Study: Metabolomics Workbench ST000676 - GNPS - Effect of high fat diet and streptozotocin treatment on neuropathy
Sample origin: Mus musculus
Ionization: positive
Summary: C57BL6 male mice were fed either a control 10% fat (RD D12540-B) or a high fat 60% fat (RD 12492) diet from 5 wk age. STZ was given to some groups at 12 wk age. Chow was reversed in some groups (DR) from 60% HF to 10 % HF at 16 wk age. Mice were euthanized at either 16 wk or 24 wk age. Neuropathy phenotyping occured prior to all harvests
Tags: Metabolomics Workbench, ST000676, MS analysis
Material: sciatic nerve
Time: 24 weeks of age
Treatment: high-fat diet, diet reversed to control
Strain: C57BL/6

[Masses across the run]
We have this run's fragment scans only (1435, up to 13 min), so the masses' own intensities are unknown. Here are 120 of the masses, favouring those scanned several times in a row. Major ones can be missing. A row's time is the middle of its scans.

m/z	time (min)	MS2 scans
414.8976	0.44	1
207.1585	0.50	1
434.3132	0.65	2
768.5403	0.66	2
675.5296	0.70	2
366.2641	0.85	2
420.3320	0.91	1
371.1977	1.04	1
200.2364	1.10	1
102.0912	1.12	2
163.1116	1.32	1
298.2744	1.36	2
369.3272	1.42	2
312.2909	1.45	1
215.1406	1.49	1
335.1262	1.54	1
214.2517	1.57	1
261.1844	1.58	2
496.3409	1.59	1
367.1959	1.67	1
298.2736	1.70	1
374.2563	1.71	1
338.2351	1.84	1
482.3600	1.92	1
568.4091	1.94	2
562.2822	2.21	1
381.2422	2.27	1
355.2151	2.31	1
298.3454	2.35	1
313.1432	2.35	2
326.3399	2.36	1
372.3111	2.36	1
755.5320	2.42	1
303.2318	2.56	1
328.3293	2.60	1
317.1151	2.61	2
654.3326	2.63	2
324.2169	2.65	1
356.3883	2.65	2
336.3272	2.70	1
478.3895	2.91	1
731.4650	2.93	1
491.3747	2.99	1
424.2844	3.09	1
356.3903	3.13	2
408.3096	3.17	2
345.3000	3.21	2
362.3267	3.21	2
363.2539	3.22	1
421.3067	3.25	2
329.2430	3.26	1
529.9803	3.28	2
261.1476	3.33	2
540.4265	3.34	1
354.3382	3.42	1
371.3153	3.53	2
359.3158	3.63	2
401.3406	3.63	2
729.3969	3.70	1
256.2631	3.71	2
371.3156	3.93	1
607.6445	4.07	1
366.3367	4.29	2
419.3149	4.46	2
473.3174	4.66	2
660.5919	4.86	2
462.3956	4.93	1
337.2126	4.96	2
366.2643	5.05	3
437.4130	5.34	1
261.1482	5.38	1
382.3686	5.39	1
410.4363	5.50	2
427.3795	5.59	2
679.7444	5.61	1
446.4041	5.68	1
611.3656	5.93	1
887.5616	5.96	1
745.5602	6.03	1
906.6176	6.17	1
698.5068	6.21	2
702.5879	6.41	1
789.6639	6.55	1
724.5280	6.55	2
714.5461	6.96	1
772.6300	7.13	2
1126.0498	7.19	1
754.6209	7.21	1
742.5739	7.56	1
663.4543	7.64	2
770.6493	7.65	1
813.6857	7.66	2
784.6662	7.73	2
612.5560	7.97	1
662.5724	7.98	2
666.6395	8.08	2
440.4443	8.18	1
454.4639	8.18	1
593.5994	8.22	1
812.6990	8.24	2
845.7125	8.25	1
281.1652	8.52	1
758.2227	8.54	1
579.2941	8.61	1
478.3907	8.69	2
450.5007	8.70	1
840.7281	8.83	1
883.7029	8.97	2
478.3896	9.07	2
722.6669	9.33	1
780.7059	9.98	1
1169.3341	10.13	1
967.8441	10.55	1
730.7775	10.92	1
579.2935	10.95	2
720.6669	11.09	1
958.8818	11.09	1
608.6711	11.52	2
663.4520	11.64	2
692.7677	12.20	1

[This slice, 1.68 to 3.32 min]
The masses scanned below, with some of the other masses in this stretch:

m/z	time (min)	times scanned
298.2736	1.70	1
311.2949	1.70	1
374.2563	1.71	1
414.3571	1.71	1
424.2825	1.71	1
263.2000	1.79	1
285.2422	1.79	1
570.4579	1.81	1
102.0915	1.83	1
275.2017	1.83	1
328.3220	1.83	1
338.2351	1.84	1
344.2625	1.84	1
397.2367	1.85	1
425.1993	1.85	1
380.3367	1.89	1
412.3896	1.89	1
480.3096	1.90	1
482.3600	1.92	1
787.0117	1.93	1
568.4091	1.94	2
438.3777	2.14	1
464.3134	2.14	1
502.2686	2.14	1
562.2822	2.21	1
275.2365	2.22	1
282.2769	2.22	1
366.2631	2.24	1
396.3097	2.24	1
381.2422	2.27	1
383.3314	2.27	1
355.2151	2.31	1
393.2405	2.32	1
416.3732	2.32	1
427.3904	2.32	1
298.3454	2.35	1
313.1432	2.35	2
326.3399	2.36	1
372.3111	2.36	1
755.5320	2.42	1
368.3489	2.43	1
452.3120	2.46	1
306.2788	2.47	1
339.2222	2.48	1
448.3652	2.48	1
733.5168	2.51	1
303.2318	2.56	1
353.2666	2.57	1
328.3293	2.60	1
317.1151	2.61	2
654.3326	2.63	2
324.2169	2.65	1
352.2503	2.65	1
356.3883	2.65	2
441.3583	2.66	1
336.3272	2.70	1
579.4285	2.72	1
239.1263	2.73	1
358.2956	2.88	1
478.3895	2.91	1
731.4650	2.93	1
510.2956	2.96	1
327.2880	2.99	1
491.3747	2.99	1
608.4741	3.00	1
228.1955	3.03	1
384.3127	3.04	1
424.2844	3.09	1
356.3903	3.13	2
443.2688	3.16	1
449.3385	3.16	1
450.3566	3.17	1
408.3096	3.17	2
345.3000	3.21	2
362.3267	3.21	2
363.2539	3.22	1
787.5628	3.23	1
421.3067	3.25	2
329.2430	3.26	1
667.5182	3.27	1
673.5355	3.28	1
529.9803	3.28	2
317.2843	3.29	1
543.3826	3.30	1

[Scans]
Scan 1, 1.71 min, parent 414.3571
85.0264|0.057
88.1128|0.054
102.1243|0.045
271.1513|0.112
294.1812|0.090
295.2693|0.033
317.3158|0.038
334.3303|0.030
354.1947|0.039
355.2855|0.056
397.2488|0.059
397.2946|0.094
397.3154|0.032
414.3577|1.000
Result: Fragments with one fitting formula: 88.1128 C5H14N+. Formula: undetermined. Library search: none.

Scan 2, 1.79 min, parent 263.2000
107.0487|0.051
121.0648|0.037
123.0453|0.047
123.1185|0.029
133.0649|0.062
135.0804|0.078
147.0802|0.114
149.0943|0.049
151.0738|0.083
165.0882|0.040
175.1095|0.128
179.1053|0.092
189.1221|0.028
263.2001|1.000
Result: Ion formula probably C17H27O2+. This scan alone may not settle the call.

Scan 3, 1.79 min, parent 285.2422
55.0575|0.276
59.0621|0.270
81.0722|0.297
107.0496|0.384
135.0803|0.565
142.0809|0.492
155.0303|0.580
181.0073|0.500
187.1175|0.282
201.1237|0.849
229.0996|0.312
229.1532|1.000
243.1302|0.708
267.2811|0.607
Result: Formula: undetermined. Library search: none.

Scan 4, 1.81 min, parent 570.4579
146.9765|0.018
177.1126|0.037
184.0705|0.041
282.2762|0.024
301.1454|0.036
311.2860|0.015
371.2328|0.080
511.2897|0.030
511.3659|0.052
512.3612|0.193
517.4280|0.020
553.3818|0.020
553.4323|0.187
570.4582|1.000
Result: Ion formula probably C29H64NO9+. This scan alone may not settle the call.

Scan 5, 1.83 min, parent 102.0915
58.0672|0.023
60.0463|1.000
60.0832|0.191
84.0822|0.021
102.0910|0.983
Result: Ion formula probably C5H12NO+.

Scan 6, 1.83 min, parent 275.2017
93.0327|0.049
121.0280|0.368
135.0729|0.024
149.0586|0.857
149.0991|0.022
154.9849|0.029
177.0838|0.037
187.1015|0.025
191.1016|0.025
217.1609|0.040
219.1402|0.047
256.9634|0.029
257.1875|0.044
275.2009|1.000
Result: Formula candidates: C18H27O2+, score 0.91. If C18H27O2+: assigned product ions: 149.0586 C9H9O2+, 121.0280 C7H5O2+, 93.0327 C6H5O+. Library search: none.

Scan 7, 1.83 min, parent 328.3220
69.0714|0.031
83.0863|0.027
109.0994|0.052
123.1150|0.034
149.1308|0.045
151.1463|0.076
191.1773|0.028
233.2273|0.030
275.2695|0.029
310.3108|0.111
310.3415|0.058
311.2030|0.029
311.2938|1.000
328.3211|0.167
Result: Ion formula C20H42NO2+; adduct and structure open.
Peaks:
  328.3211 C20H42NO2+ precursor
  311.2938 C20H39O2+
  310.3108 C20H40NO+

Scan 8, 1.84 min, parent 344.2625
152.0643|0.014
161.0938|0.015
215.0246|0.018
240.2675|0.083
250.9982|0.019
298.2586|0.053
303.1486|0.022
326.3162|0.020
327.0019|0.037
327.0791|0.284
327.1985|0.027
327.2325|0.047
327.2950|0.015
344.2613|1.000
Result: C19H38NO2S+; most likely C19H37NO2S as [M+H]+. No structure assigned.

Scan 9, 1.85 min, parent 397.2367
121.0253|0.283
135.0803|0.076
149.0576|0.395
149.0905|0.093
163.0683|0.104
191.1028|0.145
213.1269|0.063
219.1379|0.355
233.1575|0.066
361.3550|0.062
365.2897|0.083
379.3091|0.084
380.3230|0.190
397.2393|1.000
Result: Formula: undetermined. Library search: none.

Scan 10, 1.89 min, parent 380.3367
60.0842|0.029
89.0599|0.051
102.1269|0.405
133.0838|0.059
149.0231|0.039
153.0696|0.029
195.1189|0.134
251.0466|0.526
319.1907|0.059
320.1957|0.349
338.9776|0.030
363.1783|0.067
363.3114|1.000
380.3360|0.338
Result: Ion formula C20H46NO5+; adduct and structure open. Likely class: Organooxygen compounds.
Peaks:
  380.3360 C20H46NO5+ precursor
  363.3114 C20H43O5+

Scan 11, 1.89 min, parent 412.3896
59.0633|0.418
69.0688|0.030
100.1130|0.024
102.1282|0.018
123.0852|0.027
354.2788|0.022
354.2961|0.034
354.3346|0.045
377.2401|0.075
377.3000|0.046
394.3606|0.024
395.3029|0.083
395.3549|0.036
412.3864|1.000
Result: Fragments with one fitting formula: 100.1130 C6H14N+, 69.0688 C5H9+. Formula: undetermined. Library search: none.

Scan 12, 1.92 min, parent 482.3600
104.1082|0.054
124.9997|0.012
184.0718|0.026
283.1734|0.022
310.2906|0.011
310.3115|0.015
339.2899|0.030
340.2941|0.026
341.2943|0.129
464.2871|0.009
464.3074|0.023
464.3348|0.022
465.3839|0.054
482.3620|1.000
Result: A weak lead: LPC O-16:0, C24H52NO6P, [M+H]+.

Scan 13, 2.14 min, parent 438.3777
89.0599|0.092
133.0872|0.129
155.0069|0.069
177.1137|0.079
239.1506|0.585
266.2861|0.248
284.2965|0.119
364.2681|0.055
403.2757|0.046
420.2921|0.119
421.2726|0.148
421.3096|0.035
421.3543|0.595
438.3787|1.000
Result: Ion formula C23H52NO6+; adduct and structure open. This scan alone may not settle the call.

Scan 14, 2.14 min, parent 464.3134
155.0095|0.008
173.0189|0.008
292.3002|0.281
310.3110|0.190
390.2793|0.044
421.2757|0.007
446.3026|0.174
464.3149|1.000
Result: Lipid LPE O-18:2 (C23H46NO6P, [M+H]+); chains and positions are not fixed.
Peaks:
  464.3149 C23H47NO6P+ precursor
  446.3026 C23H45NO5P+
  310.3110 C20H40NO+
  292.3002 C20H38N+

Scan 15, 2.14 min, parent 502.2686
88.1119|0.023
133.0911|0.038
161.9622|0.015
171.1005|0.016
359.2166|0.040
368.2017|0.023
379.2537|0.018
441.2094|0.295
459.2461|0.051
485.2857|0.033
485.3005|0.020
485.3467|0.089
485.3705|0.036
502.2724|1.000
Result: Comes out with scan 14, and together they fit one molecule, C23H46NO6P, as [M+H]+ there and [M+K]+ here. That would make the ion C23H46KNO6P+.

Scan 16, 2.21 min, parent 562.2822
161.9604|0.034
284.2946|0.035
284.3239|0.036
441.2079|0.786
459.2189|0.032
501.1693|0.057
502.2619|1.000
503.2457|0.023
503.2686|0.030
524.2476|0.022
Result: Mass differences fit C2H4O2 to 502.2619. Formula candidates: C30H44NO7S+, score 0.08. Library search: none.

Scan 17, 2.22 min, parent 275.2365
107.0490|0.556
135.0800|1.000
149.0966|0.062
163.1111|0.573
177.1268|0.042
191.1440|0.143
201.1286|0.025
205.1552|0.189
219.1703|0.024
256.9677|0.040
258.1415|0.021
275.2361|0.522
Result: Formula candidates: C19H31O+, score 0.75. If C19H31O+: fragments: 191.1440 C13H19O+, 177.1268 C12H17O+, 163.1111 C11H15O+, 149.0966 C10H13O+, 135.0800 C9H11O+, 107.0490 C7H7O+. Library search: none.

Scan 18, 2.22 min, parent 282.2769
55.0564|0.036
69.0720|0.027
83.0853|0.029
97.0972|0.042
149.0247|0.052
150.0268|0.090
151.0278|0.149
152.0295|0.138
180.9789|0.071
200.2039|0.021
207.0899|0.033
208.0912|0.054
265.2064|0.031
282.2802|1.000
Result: Formula: undetermined. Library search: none.

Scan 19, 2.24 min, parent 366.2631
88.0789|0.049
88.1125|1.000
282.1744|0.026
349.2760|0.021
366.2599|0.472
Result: Fragments with one fitting formula: 88.1125 C5H14N+. Formula candidates: C21H36NO4+, score 0.42. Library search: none.

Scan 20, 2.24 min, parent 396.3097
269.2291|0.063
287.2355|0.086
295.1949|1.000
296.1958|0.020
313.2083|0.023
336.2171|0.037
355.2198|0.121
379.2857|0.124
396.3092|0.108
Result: Ion formula C23H42NO4+; adduct and structure open. Much of the strong signal is not assigned to this ion.

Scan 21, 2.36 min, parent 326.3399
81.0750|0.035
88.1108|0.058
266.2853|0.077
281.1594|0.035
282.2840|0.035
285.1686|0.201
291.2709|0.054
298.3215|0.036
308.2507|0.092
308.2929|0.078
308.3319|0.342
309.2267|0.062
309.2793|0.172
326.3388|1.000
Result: Fragments with one fitting formula: 88.1108 C5H14N+. Formula: undetermined. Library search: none.

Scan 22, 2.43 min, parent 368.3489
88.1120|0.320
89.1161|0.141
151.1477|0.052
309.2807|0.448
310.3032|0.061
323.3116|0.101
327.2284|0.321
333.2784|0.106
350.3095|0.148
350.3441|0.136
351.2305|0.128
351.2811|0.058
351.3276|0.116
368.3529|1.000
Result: Fragments with one fitting formula: 151.1477 C11H19+, 88.1120 C5H14N+. Formula: undetermined. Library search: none.

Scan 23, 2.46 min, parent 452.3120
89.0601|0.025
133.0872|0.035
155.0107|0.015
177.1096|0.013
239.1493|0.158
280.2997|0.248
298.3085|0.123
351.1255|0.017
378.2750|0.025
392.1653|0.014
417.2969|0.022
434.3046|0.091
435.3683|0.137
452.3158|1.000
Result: Lipid LPE O-17:1 (C22H46NO6P, [M+H]+); chains and positions are not fixed.
Peaks:
  452.3158 C22H47NO6P+ precursor
  434.3046 C22H45NO5P+
  378.2750 C19H41NO4P+
  298.3085 C19H40NO+
  280.2997 C19H38N+
  155.0107 C3H8O5P+

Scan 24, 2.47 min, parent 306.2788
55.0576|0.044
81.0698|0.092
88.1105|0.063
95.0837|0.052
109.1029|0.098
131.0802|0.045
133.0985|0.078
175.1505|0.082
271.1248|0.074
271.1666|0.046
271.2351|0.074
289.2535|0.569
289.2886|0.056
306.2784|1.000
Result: Ion formula C20H36NO+; adduct and structure open.
Peaks:
  306.2784 C20H36NO+ precursor
  289.2535 C20H33O+
  81.0698 C6H9+

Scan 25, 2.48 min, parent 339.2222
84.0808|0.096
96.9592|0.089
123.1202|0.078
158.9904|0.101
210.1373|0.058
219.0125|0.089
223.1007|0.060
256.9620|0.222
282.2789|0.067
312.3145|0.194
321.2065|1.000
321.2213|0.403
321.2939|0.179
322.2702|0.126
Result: Fragments with one fitting formula: 84.0808 C5H10N+. Formula: undetermined. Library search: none.

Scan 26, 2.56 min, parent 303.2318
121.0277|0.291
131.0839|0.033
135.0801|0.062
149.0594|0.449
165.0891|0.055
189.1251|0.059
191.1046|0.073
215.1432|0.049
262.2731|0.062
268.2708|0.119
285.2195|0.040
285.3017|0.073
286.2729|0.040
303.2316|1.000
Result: Ion formula C20H31O2+; adduct and structure open.
Peaks:
  303.2316 C20H31O2+ precursor
  285.2195 C20H29O+
  215.1432 C15H19O+
  149.0594 C9H9O2+
  135.0801 C9H11O+
  121.0277 C7H5O2+

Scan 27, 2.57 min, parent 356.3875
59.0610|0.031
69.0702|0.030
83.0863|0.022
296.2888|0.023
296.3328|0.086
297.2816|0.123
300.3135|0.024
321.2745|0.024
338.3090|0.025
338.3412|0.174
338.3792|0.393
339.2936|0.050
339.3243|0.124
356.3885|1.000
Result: C23H50NO+; most likely C23H49NO as [M+H]+. No structure assigned.
Candidates for C23H49NO [M+H]+, with the chance of each:
  0.25 18-(pentylamino)octadecan-7-ol, CCCCCCC(O)CCCCCCCCCCCNCCCCC
  0.04 1-(icosylamino)propan-2-ol, CCCCCCCCCCCCCCCCCCCCNCC(C)O
  0.71 not listed
Peaks:
  356.3885 C23H50NO+ precursor
  338.3792 C23H48N+
  296.3328 C20H42N+
  83.0863 C6H11+
  69.0702 C5H9+

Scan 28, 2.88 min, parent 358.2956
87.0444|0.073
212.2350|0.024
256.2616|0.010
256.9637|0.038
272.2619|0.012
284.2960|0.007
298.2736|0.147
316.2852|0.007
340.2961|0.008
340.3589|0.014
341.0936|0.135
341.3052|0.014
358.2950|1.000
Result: Ion formula C20H40NO4+; adduct and structure open.
Peaks:
  358.2950 C20H40NO4+ precursor
  316.2852 C18H38NO3+
  298.2736 C18H36NO2+
  284.2960 C18H38NO+
  256.2616 C16H34NO+
  87.0444 C4H7O2+

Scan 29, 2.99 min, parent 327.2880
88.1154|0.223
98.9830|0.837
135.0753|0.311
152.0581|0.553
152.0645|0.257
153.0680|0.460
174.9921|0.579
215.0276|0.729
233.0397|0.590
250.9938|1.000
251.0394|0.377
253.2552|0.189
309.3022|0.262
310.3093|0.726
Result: Formula: undetermined. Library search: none.

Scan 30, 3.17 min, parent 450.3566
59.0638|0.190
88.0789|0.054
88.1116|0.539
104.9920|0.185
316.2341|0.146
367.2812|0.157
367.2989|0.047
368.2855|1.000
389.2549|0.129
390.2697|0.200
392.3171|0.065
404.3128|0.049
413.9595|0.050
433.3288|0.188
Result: Mass differences fit NH3 to 433.3288. Fragments with one fitting formula: 88.1116 C5H14N+. Formula: undetermined. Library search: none.

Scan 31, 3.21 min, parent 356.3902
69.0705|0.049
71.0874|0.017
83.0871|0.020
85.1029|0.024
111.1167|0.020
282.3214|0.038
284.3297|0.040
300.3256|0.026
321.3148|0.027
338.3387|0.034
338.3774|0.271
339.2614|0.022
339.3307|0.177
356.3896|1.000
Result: C23H50NO+; most likely C23H49NO as [M+H]+. No structure assigned.
Candidates for C23H49NO [M+H]+, with the chance of each:
  0.07 23-aminotricosan-1-ol, NCCCCCCCCCCCCCCCCCCCCCCCO
  0.03 1-aminotricosan-2-ol, CCCCCCCCCCCCCCCCCCCCCC(O)CN
  0.90 not listed
Peaks:
  356.3896 C23H50NO+ precursor
  338.3774 C23H48N+
  300.3256 C19H42NO+
  284.3297 C19H42N+
  111.1167 C8H15+
  69.0705 C5H9+

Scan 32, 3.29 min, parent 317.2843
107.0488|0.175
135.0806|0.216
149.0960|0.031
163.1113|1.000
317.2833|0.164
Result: Ion formula probably C22H37O+.
Peaks:
  317.2833 C22H37O+ precursor
  163.1113 C11H15O+
  135.0806 C9H11O+
  107.0488 C7H7O+

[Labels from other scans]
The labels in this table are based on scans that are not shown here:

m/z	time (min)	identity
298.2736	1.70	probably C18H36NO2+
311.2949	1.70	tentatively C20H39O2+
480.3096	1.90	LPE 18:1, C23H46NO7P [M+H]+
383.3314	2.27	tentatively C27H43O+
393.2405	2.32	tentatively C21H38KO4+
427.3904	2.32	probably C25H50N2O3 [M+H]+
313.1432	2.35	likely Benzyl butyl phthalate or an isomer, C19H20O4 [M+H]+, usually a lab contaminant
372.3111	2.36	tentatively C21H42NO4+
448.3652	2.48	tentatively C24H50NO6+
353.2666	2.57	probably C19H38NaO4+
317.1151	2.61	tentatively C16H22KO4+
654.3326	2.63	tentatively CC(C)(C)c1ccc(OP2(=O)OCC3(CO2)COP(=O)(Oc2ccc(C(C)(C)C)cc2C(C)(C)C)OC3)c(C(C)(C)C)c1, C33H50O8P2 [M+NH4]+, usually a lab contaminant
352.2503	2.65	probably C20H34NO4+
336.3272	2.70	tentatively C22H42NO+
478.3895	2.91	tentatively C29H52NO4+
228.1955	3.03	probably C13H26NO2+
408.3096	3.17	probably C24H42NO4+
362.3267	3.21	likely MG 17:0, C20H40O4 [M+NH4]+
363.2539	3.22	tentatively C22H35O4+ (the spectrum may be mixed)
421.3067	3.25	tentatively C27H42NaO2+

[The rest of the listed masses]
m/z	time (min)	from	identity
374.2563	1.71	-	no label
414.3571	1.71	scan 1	no label
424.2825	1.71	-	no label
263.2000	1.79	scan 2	tentatively C17H27O2+
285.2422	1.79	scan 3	no label
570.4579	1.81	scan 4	tentatively C29H64NO9+
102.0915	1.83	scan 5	tentatively C5H12NO+
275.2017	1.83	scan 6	no label
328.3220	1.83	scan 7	C20H42NO2+
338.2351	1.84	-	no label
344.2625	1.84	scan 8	probably C19H37NO2S [M+H]+
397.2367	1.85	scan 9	no label
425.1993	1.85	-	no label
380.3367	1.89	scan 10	C20H46NO5+
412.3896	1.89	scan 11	no label
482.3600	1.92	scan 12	tentatively LPC O-16:0, C24H52NO6P [M+H]+
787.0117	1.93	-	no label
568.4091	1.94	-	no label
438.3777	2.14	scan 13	probably C23H52NO6+
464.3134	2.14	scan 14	LPE O-18:2, C23H46NO6P [M+H]+
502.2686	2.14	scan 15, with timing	probably [M+K]+ of the molecule that gives 464.3134 (LPE O-18:2)
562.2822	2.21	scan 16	no label
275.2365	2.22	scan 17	no label
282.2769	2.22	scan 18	no label
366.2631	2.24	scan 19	no label
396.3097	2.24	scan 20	probably C23H42NO4+ (the spectrum may be mixed)
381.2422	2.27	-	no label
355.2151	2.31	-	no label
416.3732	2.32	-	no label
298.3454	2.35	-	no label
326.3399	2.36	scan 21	no label
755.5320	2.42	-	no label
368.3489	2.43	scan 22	no label
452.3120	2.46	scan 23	LPE O-17:1, C22H46NO6P [M+H]+
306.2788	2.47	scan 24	C20H36NO+
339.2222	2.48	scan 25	no label
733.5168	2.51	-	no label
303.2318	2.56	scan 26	C20H31O2+
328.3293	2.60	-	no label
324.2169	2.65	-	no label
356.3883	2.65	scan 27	probably C23H49NO [M+H]+
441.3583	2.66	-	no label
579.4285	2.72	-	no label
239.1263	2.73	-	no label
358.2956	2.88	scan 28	C20H40NO4+
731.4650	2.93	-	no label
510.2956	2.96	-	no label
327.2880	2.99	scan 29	no label
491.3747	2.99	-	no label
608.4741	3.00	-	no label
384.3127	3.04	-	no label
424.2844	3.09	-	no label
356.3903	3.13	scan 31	probably C23H49NO [M+H]+
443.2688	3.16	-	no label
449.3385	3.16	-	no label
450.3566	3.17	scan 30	no label
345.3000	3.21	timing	probably [M+H]+ of the molecule that gives 362.3267 (likely MG 17:0)
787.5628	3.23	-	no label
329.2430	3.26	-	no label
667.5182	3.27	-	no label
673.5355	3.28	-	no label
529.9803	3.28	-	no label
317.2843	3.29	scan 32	tentatively C22H37O+
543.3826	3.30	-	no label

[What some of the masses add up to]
- At 2.14 min, 2 masses probably come from one molecule, LPE O-18:2 (C23H46NO6P): 464.3134 [M+H]+ and 502.2686 [M+K]+.
- At 3.21 min, 2 masses probably come from one molecule, likely MG 17:0 (C20H40O4): 362.3267 [M+NH4]+ and 345.3000 [M+H]+.